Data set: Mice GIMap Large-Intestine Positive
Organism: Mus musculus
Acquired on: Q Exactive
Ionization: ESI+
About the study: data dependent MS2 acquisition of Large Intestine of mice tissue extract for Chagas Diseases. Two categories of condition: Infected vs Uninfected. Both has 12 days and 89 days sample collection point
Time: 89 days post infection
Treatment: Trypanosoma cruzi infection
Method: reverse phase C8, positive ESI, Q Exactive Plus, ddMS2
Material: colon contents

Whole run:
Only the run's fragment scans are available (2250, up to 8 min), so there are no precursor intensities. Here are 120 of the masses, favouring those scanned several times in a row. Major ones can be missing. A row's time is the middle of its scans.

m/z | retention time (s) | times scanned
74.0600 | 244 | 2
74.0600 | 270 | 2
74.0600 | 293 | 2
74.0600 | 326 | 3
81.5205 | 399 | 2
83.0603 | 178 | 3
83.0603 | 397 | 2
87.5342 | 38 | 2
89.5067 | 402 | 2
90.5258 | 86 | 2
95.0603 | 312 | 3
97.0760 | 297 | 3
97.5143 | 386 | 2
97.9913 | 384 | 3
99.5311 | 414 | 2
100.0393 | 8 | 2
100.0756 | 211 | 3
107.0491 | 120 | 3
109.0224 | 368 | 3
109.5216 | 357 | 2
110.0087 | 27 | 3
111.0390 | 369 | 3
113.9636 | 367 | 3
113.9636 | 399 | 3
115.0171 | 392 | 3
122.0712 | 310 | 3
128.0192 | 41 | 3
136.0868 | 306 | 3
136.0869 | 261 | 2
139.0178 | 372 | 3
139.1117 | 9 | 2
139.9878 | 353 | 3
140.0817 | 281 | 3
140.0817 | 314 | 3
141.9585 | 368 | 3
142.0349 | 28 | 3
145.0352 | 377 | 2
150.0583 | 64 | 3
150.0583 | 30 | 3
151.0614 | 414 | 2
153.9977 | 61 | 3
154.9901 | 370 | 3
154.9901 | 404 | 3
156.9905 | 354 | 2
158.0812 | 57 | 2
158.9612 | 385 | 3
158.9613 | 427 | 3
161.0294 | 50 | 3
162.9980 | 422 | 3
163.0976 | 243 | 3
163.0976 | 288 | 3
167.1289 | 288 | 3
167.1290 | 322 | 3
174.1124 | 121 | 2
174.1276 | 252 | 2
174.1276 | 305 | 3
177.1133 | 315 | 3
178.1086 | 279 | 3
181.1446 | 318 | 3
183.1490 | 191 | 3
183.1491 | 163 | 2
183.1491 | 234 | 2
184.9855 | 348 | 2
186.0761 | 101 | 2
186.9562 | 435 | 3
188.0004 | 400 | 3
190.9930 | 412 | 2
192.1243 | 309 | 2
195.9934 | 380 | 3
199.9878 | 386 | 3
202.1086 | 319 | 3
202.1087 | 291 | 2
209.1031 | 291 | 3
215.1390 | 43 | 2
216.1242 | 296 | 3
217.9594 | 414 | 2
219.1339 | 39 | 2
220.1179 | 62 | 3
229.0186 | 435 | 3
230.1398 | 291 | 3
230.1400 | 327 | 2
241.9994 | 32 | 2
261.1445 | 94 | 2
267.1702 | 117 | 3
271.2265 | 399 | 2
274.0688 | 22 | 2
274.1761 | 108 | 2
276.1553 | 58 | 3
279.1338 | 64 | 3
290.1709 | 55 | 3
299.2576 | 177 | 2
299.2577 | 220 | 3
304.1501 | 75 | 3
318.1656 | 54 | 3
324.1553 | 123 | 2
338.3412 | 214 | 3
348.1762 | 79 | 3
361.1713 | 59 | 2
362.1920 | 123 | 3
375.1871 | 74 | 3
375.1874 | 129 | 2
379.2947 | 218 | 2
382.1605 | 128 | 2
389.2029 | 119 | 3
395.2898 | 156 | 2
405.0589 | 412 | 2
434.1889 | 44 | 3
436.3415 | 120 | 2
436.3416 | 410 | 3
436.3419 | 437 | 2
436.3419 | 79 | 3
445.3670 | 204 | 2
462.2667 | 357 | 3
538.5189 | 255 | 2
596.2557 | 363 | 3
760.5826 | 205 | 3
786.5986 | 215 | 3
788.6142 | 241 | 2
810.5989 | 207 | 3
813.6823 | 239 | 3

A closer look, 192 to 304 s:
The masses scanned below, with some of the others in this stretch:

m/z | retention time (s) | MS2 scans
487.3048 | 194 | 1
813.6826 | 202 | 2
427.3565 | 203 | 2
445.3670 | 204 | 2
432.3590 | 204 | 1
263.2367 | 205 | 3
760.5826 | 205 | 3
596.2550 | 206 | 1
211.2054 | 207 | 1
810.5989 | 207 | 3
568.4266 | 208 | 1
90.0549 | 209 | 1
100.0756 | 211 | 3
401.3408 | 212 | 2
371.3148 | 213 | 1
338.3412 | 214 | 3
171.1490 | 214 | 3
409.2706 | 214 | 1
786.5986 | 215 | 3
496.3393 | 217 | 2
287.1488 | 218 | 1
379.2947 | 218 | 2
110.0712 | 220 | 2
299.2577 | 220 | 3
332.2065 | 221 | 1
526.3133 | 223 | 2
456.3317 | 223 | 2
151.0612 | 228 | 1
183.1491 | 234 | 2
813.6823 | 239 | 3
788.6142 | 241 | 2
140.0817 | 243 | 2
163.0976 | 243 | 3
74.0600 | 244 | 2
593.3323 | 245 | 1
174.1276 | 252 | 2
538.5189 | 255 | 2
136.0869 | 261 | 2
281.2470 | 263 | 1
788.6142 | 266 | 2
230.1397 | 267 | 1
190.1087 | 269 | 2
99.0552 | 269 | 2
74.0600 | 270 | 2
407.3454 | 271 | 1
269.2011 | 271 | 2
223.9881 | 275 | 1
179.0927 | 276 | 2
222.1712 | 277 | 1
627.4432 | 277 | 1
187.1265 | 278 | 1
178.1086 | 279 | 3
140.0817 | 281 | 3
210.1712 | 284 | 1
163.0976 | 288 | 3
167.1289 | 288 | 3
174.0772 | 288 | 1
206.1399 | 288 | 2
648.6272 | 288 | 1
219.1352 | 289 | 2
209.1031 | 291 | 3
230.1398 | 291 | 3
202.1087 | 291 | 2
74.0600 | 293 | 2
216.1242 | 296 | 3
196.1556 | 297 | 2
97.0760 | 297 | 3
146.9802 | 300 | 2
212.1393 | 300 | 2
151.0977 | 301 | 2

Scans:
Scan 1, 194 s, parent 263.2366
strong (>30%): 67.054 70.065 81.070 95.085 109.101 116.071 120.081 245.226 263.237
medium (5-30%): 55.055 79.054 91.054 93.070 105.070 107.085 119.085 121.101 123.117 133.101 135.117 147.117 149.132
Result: Mass differences fit H2O to 245.226. Small ions: 149.132 C11H17+, 147.117 C11H15+, 135.117 C10H15+, 133.101 C10H13+, 123.117 C9H15+, 121.101 C9H13+, 119.085 C9H11+, 109.101 C8H13+, 107.085 C8H11+, 105.070 C8H9+, 95.085 C7H11+, 93.070 C7H9+, 91.054 C7H7+, 81.070 C6H9+, 79.054 C6H7+, 67.054 C5H7+, 55.055 C4H7+. Often a marker: 91.054 (benzyl or tropylium); isomers are possible. Formula: undetermined. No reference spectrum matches.

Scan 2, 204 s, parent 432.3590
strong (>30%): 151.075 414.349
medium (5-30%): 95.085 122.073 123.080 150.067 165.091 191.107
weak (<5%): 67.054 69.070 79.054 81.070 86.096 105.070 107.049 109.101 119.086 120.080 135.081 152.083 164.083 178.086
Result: Mass differences fit H2O to 414.349. Ranked ion formulas (unconfirmed): C26H46N3O2+ 0.75. If right, neutral C26H45N3O2, [M+H]+. If C26H46N3O2+: fragments: 414.349 C26H44N3O+, 191.107 C12H15O2+, 165.091 C10H13O2+, 151.075 C9H11O2+, 123.080 C8H11O+, 107.049 C7H7O+, 95.085 C7H11+, 81.070 C6H9+, 67.054 C5H7+. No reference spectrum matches.

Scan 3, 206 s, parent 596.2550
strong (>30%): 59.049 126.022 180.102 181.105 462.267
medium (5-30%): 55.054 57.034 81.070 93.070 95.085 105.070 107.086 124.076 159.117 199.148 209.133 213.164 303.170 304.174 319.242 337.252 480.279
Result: Tentatively 3-Sulfocholyltaurine, CC(CCC(=O)NCCS(=O)(=O)O)C1CCC2C3C(O)CC4CC(OS(=O)(=O)O)CCC4(C)C3CC(O)C12C or a related isomer (C26H45NO10S2, [M+H]+). Confidence 0.52. Class: Steroids and steroid derivatives.
Possible structures for C26H45NO10S2 [M+H]+ (probability):
- 3-Sulfocholyltaurine, CC(CCC(=O)NCCS(=O)(=O)O)C1CCC2C3C(O)CC4CC(OS(=O)(=O)O)CCC4(C)C3CC(O)C12C (16%)
- CC(CCC(=O)NCCS(=O)(=O)O)C1CCC2C3C(OS(=O)(=O)O)CC4CC(O)CCC4(C)C3CC(O)C12C (10%)
- CC(CCC(=O)NCCS(=O)(=O)O)C1CCC2C3C(OS(=O)(=O)O)C(O)C4CC(O)CCC4(C)C3CCC12C (4%)
- something else (70%)
Annotated peaks:
- 480.279: C22H42NO10+
- 337.252: C24H33O+
- 319.242: C24H31+
- 304.174: C18H26NOS+
- 213.164: C16H21+
- 209.133: C16H17+
- 199.148: C15H19+
- 180.102: C10H14NO2+
- 159.117: C12H15+
- 126.022: C2H8NO3S+
- 124.076: C7H10NO+
- 107.086: C8H11+
- 105.070: C8H9+
- 95.085: C7H11+
- 93.070: C7H9+
- 81.070: C6H9+
- 59.049: C3H7O+
- 57.034: C3H5O+
- 55.054: C4H7+

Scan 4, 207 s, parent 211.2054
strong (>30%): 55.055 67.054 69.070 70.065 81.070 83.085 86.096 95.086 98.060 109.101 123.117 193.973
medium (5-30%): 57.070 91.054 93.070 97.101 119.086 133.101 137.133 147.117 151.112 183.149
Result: Small ions: 137.133 C10H17+, 123.117 C9H15+, 109.101 C8H13+, 97.101 C7H13+, 95.086 C7H11+, 83.085 C6H11+, 81.070 C6H9+, 69.070 C5H9+, 67.054 C5H7+, 57.070 C4H9+, 55.055 C4H7+. Formula: undetermined. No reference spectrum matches.

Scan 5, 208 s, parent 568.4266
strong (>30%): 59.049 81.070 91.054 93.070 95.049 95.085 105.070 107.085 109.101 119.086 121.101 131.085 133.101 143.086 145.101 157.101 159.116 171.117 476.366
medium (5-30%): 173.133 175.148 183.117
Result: Small ions: 173.133 C13H17+, 171.117 C13H15+, 159.116 C12H15+, 157.101 C12H13+, 145.101 C11H13+, 143.086 C11H11+, 133.101 C10H13+, 131.085 C10H11+, 121.101 C9H13+, 119.086 C9H11+, 109.101 C8H13+, 107.085 C8H11+, 105.070 C8H9+, 95.085 C7H11+, 95.049 C6H7O+, 93.070 C7H9+, 91.054 C7H7+, 81.070 C6H9+, 59.049 C3H7O+. Often a marker: 91.054 (benzyl or tropylium); isomers are possible. Ranked ion formulas (unconfirmed): C36H59NO2P+ 0.17. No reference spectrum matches.

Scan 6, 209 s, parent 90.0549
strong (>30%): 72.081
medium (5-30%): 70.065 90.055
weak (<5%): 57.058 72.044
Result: Ion formula C3H8NO2+; adduct and structure open. Some main peaks are unassigned, so the spectrum may be mixed.

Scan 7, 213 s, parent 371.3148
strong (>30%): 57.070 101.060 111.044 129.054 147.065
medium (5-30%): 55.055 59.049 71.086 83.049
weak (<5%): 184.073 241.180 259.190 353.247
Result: C22H42O4, seen as [M+H]+. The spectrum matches Di(2-ethylhexyl) adipate, C(CCCC(=O)OCC(CC)CCCC)C(=O)OCC(CC)CCCC (MSI level 2). Isomers are not excluded. Class: Fatty Acyls.
Annotated peaks:
- 259.190: C14H27O4+ (piece *OC(=O)CCCCC(=O)OCC(CC)CCCC)
- 147.065: C6H11O4+
- 129.054: C6H9O3+
- 111.044: C6H7O2+
- 101.060: C5H9O2+
- 83.049: C5H7O+
- 71.086: C5H11+
- 57.070: C4H9+ (piece *CCCC)
- 55.055: C4H7+

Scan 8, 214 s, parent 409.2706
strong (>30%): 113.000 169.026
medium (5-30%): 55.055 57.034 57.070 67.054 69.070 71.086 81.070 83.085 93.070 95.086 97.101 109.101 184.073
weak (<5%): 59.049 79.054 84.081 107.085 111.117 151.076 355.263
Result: Elutes with scan 7, and the two masses fit one molecule, C22H42O4, as [M+H]+ there and [M+K]+ here. Going by this scan only: C20H42O6P+; most likely C20H41O6P as [M+H]+. No structure assigned. Confidence 0.88.
Possible structures for C20H41O6P [M+H]+ (probability):
- CCCCCCCCCCCCCCCC1OCC(COP(=O)(O)OC)O1 (in silico) (19%)
- something else (81%)
Annotated peaks:
- 169.026: C4H10O5P+
- 113.000: CH6O4P+
- 111.117: C8H15+
- 109.101: C8H13+
- 97.101: C7H13+
- 95.086: C7H11+
- 93.070: C7H9+
- 83.085: C6H11+
- 81.070: C6H9+
- 71.086: C5H11+
- 69.070: C5H9+
- 67.054: C5H7+
- 57.070: C4H9+
- 57.034: C3H5O+
- 55.055: C4H7+

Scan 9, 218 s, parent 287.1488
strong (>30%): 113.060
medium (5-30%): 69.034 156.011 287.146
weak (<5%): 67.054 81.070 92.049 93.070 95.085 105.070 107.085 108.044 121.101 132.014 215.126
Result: C14H23O6+; most likely C14H22O6 as [M+H]+. No structure assigned. Confidence 0.88.
Possible structures for C14H22O6 [M+H]+ (probability):
- C=C(C)C(=O)OCCOCCOCCOC(=O)C(=C)C (44%)
- C=C(C)C(=O)OC(C)OCCOC(C)OC(=O)C(=C)C (7%)
- something else (49%)
Annotated peaks:
- 287.146: C14H23O6+ (precursor)
- 113.060: C6H9O2+
- 69.034: C4H5O+

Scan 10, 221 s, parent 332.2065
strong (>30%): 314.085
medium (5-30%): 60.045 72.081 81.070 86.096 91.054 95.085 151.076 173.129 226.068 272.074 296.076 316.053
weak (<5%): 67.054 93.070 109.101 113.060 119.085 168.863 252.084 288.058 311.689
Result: Best ion formula, uncertain: C16H30NO6+. This scan alone may not settle the call.

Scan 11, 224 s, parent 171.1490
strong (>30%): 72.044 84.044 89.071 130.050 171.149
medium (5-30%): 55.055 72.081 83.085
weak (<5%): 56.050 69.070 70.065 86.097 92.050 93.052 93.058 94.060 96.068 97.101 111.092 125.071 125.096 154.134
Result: C9H19N2O+; most likely C9H18N2O as [M+H]+. No structure assigned. Confidence 0.85.
Possible structures for C9H18N2O [M+H]+ (probability):
- 3-Cyclohexyl-1,1-dimethylurea, CN(C)C(=O)NC1CCCCC1 (45%)
- something else (55%)
Annotated peaks:
- 171.149: C9H19N2O+ (precursor)
- 92.050: C6H6N+
- 89.071: C3H9N2O+ (loss of C6H10)
- 84.044: C4H6NO+ (loss of C5H13N)
- 83.085: C6H11+ (loss of C3H8N2O)
- 72.081: C4H10N+ (loss of C5H9NO)
- 72.044: C3H6NO+ (loss of C6H13N)
- 55.055: C4H7+

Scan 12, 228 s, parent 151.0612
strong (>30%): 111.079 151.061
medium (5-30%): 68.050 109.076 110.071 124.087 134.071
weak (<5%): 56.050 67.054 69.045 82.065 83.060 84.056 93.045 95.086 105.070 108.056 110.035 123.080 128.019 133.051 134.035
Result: Best ion formula, uncertain: C6H7N4O+.

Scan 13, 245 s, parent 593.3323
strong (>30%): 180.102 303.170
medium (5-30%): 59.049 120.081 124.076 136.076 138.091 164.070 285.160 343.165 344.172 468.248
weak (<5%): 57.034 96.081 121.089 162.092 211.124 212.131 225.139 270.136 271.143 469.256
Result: [M+H]+ of C33H44N4O6, probably Urobilinogen, CCC1=C(C)C(Cc2[nH]c(Cc3[nH]c(CC4NC(=O)C(C)=C4CC)c(C)c3CCC(=O)O)c(CCC(=O)O)c2C)NC1=O. Confidence 0.71. Class: Tetrapyrroles and derivatives.
Possible structures for C33H44N4O6 [M+H]+ (probability):
- Urobilinogen, CCC1=C(C)C(Cc2[nH]c(Cc3[nH]c(CC4NC(=O)C(C)=C4CC)c(C)c3CCC(=O)O)c(CCC(=O)O)c2C)NC1=O (71%)
- CCC1=C(C)C(Cc2[nH]c(Cc3[nH]c(CC4NC(=O)C(CC)=C4C)c(C)c3CCC(=O)O)c(CCC(=O)O)c2C)NC1=O (6%)
- something else (23%)
Annotated peaks:
- 468.248: C26H34N3O5+
- 344.172: C19H24N2O4+•
- 343.165: C19H23N2O4+
- 303.170: C17H23N2O3+
- 285.160: C17H21N2O2+
- 180.102: C10H14NO2+
- 164.070: C9H10NO2+
- 138.091: C8H12NO+
- 136.076: C8H10NO+
- 124.076: C7H10NO+
- 120.081: C8H10N+
- 59.049: C3H7O+

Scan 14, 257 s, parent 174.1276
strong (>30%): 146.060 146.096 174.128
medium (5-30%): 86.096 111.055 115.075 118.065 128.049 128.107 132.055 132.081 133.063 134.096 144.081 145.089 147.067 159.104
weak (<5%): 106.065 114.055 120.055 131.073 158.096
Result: Ion formula C12H16N+; adduct and structure open. Confidence 1.00.
Possible structures (probability):
- 2,2,4-Trimethyl-1,2-dihydroquinoline, CC1=CC(C)(C)Nc2ccccc21 as [M+H]+ (15%)
- 2-(1,2,3,4-tetrahydroquinolin-2-yl)propan-2-ol, CC(C)(O)C1CCc2ccccc2N1 as [M+H-H2O]+ (4%)
- something else (81%)
Annotated peaks:
- 174.128: C12H16N+ (precursor)
- 159.104: C11H13N+•
- 158.096: C11H12N+ (loss of CH4)
- 146.096: C10H12N+ (loss of C2H4)
- 145.089: C10H11N+•
- 144.081: C10H10N+ (loss of C2H6)
- 134.096: C9H12N+ (loss of C3H4)
- 132.081: C9H10N+ (loss of C3H6)
- 131.073: C9H9N+•
- 118.065: C8H8N+ (loss of C4H8)
- 106.065: C7H8N+ (loss of C5H8)
- 86.096: C5H12N+ (loss of C7H4)

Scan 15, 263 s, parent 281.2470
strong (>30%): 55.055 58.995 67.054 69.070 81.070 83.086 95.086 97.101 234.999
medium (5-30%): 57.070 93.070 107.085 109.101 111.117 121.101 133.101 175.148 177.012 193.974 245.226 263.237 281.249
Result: Ion formula C18H33O2+; adduct and structure open. Confidence 1.00. Class: Fatty Acyls.
Annotated peaks:
- 281.249: C18H33O2+ (precursor)
- 263.237: C18H31O+ (loss of H2O)
- 245.226: C18H29+ (loss of 2 H2O)
- 133.101: C10H13+
- 121.101: C9H13+
- 111.117: C8H15+
- 109.101: C8H13+
- 107.085: C8H11+
- 97.101: C7H13+
- 95.086: C7H11+
- 93.070: C7H9+
- 83.086: C6H11+
- 81.070: C6H9+
- 69.070: C5H9+
- 67.054: C5H7+
- 57.070: C4H9+
- 55.055: C4H7+

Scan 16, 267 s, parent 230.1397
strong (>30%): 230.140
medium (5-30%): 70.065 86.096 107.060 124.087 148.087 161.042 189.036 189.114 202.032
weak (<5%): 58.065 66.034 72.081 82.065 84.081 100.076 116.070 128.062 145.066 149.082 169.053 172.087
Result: Ion formula C12H16N5+; adduct and structure open. This scan alone may not settle the call. Confidence 0.95.
Annotated peaks:
- 230.140: C12H16N5+ (precursor)
- 189.114: C10H13N4+ (loss of C2H3N)
- 172.087: C10H10N3+ (loss of C2H6N2)
- 149.082: C7H9N4+ (loss of C5H7N)
- 148.087: C8H10N3+ (loss of C4H6N2)
- 124.087: C6H10N3+
- 107.060: C6H7N2+
- 86.096: C5H12N+
- 84.081: C5H10N+
- 82.065: C5H8N+
- 72.081: C4H10N+
- 70.065: C4H8N+
- 66.034: C4H4N+
- 58.065: C3H8N+

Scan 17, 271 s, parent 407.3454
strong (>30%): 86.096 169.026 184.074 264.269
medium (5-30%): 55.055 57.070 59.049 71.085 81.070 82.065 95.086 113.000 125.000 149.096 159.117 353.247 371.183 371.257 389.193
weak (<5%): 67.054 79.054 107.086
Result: Small ions: 159.117 C12H15+, 149.096 C10H13O+, 95.086 C7H11+, 86.096 C5H12N+, 82.065 C5H8N+, 81.070 C6H9+, 71.085 C5H11+, 59.049 C3H7O+, 57.070 C4H9+, 55.055 C4H7+. Formula: undetermined. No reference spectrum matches.

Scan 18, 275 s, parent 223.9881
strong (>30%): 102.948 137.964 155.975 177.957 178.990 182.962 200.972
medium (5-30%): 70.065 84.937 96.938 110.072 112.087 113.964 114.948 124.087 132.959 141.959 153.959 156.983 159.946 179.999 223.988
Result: Likely inorganic or metal-containing ion. This scan alone may not settle the call. Confidence 0.78.

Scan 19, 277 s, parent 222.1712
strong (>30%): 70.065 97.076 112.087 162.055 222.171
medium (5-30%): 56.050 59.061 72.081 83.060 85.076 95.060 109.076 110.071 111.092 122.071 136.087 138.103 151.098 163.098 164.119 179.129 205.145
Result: C11H20N5+; most likely C11H19N5 as [M+H]+. No structure assigned. Confidence 0.83.
Annotated peaks:
- 222.171: C11H20N5+ (precursor)
- 205.145: C11H17N4+ (loss of NH3)
- 179.129: C9H15N4+ (loss of C2H5N)
- 164.119: C9H14N3+ (loss of C2H6N2)
- 163.098: C8H11N4+ (loss of C3H9N)
- 151.098: C7H11N4+ (loss of C4H9N)
- 138.103: C7H12N3+ (loss of C4H8N2)
- 136.087: C7H10N3+ (loss of C4H10N2)
- 122.071: C6H8N3+
- 112.087: C5H10N3+
- 111.092: C6H11N2+
- 110.071: C5H8N3+
- 109.076: C6H9N2+
- 97.076: C5H9N2+
- 95.060: C5H7N2+
- 85.076: C4H9N2+
- 83.060: C4H7N2+
- 72.081: C4H10N+
- 70.065: C4H8N+
- 59.061: C2H7N2+
- 56.050: C3H6N+

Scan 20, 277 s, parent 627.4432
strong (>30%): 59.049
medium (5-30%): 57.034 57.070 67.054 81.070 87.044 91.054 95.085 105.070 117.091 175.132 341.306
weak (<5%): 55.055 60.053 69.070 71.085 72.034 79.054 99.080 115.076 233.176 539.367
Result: Small ions: 117.091 C6H13O2+, 105.070 C8H9+, 95.085 C7H11+, 91.054 C7H7+, 87.044 C4H7O2+, 81.070 C6H9+, 67.054 C5H7+, 59.049 C3H7O+, 57.070 C4H9+, 57.034 C3H5O+. Formula: undetermined. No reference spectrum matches.

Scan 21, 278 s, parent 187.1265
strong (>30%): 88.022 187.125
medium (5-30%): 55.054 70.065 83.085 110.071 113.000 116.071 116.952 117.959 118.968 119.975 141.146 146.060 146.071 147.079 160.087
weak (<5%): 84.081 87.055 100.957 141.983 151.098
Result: [M+H]+ of C9H18N2S; best candidate, uncertain: 3-cyclohexyl-1,1-dimethylthiourea, CN(C)C(=S)NC1CCCCC1. Confidence 0.52.
Possible structures for C9H18N2S [M+H]+ (probability):
- 3-cyclohexyl-1,1-dimethylthiourea, CN(C)C(=S)NC1CCCCC1 (52%)
- something else (48%)
Annotated peaks:
- 187.125: C9H19N2S+ (precursor)
- 88.022: C3H6NS+ (loss of C6H13N)
- 84.081: C5H10N+
- 83.085: C6H11+
- 70.065: C4H8N+
- 55.054: C4H7+

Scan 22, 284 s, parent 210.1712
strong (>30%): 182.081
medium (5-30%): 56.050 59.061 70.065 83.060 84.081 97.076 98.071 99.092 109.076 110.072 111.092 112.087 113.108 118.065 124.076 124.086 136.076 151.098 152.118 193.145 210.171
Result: Best ion formula, uncertain: C10H20N5+. Confidence 0.69.
Annotated peaks:
- 210.171: C10H20N5+ (precursor)
- 193.145: C10H17N4+ (loss of NH3)
- 152.118: C8H14N3+ (loss of C2H6N2)
- 151.098: C7H11N4+ (loss of C3H9N)
- 124.086: C6H10N3+ (loss of C4H10N2)
- 113.108: C6H13N2+ (loss of C4H7N3)
- 112.087: C5H10N3+ (loss of C5H10N2)
- 111.092: C6H11N2+ (loss of C4H9N3)
- 110.072: C5H8N3+
- 109.076: C6H9N2+
- 99.092: C5H11N2+
- 98.071: C4H8N3+
- 97.076: C5H9N2+
- 84.081: C5H10N+
- 83.060: C4H7N2+
- 70.065: C4H8N+
- 59.061: C2H7N2+
- 56.050: C3H6N+

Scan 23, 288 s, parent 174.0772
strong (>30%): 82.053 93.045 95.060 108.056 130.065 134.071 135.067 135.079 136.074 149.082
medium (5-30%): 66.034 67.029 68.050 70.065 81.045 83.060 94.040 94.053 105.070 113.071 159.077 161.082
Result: Small ions: 130.065 C9H8N+, 113.071 C5H9N2O+, 105.070 C8H9+, 95.060 C5H7N2+, 94.040 C4H4N3+, 93.045 C5H5N2+, 70.065 C4H8N+, 68.050 C4H6N+, 67.029 C3H3N2+, 66.034 C4H4N+. Often a marker: 130.065 (indole methylene), 70.065 (proline immonium); isomers are possible. Formula: undetermined. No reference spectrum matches.

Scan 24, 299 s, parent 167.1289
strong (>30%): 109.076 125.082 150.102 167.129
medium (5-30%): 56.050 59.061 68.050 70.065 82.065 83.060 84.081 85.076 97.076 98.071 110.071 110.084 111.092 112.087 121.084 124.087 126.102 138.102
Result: Ion formula C8H15N4+; adduct and structure open. Confidence 1.00.
Annotated peaks:
- 167.129: C8H15N4+ (precursor)
- 150.102: C8H12N3+ (loss of NH3)
- 138.102: C7H12N3+ (loss of CH3N)
- 126.102: C6H12N3+ (loss of C2H3N)
- 125.082: C5H9N4+ (loss of C3H6)
- 124.087: C6H10N3+ (loss of C2H5N)
- 112.087: C5H10N3+ (loss of C3H5N)
- 111.092: C6H11N2+ (loss of C2H4N2)
- 110.071: C5H8N3+ (loss of C3H7N)
- 109.076: C6H9N2+ (loss of C2H6N2)
- 98.071: C4H8N3+ (loss of C4H7N)
- 97.076: C5H9N2+ (loss of C3H6N2)
- 85.076: C4H9N2+ (loss of C4H6N2)
- 84.081: C5H10N+ (loss of C3H5N3)
- 83.060: C4H7N2+ (loss of C4H8N2)
- 82.065: C5H8N+ (loss of C3H7N3)
- 70.065: C4H8N+ (loss of C4H7N3)
- 68.050: C4H6N+ (loss of C4H9N3)
- 59.061: C2H7N2+
- 56.050: C3H6N+

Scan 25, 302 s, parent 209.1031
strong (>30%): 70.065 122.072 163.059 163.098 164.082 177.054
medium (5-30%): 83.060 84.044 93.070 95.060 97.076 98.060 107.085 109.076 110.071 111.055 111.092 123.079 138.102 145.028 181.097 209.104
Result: Ion formula C9H13N4O2+; adduct and structure open. Confidence 0.99.
Possible structures for C9H14N4O3 [M+H-H2O]+ (probability):
- Carnosine, NCCC(=O)NC(Cc1cnc[nH]1)C(=O)O (22%)
- something else (78%)
Annotated peaks:
- 209.104: C9H13N4O2+ (precursor)
- 164.082: C8H10N3O+ (loss of CH3NO)
- 163.098: C8H11N4+ (loss of CH2O2)
- 138.102: C7H12N3+ (loss of C2HNO2)
- 123.079: C6H9N3+•
- 122.072: C6H8N3+ (loss of C3H5NO2)
- 111.092: C6H11N2+ (loss of C3H2N2O2)
- 111.055: C5H7N2O+ (loss of C4H6N2O)
- 110.071: C5H8N3+ (loss of C4H5NO2)
- 109.076: C6H9N2+
- 98.060: C5H8NO+
- 97.076: C5H9N2+
- 95.060: C5H7N2+
- 93.070: C7H9+
- 84.044: C4H6NO+
- 83.060: C4H7N2+
- 70.065: C4H8N+

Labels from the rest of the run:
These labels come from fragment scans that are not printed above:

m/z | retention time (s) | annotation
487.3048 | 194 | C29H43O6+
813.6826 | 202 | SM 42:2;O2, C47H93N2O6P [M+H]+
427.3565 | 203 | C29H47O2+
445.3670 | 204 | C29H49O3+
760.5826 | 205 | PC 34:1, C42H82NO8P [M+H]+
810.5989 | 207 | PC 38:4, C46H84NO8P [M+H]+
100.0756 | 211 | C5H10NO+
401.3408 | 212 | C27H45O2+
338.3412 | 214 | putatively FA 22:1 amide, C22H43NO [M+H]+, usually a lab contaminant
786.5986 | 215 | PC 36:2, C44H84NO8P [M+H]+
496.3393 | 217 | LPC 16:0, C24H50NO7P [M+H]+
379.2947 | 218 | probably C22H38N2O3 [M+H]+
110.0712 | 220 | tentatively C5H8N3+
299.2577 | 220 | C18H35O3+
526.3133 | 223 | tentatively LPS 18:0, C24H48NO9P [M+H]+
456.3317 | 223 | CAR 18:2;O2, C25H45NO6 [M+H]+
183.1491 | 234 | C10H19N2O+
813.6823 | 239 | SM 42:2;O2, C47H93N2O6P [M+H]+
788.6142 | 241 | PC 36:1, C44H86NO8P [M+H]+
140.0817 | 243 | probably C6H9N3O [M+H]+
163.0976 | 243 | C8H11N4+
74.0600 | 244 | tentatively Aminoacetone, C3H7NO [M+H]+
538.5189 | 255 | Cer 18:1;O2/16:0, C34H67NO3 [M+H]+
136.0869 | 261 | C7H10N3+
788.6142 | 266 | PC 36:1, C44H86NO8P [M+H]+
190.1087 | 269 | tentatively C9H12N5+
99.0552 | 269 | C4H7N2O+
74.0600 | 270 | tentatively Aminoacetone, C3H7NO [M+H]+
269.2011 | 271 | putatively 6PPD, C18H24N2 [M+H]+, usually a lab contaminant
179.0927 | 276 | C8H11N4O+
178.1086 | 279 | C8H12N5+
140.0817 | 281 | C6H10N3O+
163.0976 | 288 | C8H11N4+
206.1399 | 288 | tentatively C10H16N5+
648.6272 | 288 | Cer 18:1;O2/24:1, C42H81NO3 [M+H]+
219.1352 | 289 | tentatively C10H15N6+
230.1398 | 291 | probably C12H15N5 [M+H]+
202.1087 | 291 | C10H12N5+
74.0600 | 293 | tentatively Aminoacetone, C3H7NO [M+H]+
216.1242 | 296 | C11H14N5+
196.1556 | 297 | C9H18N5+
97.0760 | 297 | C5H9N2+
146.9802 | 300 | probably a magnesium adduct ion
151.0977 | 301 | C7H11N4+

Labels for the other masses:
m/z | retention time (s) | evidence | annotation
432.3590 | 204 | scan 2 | unknown
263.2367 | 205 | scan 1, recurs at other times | unknown (perhaps background, or a peak's tail)
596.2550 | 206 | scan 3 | tentatively 3-Sulfocholyltaurine or an isomer, C26H45NO10S2 [M+H]+
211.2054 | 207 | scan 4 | unknown
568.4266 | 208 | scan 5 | unknown
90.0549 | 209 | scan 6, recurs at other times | probably C3H8NO2+ (the spectrum may be mixed) (perhaps background, or a peak's tail)
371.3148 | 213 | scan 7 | putatively Di(2-ethylhexyl) adipate, C22H42O4 [M+H]+, usually a lab contaminant
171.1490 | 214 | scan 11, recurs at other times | probably C9H18N2O [M+H]+ (perhaps background, or a peak's tail)
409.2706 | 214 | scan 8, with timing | probably C20H41O6P [M+H]+, though it may just be [M+K]+ of the molecule that gives 371.3148 (putatively Di(2-ethylhexyl) adipate), usually a lab contaminant
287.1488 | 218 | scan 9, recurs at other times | probably C14H22O6 [M+H]+ (perhaps background, or a peak's tail)
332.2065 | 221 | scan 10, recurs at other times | tentatively C16H30NO6+ (perhaps background, or a peak's tail)
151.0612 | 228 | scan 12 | tentatively C6H7N4O+
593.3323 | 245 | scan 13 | likely Urobilinogen, C33H44N4O6 [M+H]+
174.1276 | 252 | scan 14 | C12H16N+
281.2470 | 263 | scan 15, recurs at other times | C18H33O2+ (perhaps background, or a peak's tail)
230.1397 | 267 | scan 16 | probably C12H16N5+
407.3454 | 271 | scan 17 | unknown
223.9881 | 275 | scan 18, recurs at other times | probably an inorganic or metal-containing ion (perhaps background, or a peak's tail)
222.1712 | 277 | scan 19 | probably C11H19N5 [M+H]+
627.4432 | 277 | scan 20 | unknown
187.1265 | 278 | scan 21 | tentatively 3-cyclohexyl-1,1-dimethylthiourea, C9H18N2S [M+H]+
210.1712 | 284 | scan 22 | tentatively C10H20N5+
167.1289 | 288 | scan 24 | C8H15N4+
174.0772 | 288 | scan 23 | unknown
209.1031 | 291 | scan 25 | C9H13N4O2+
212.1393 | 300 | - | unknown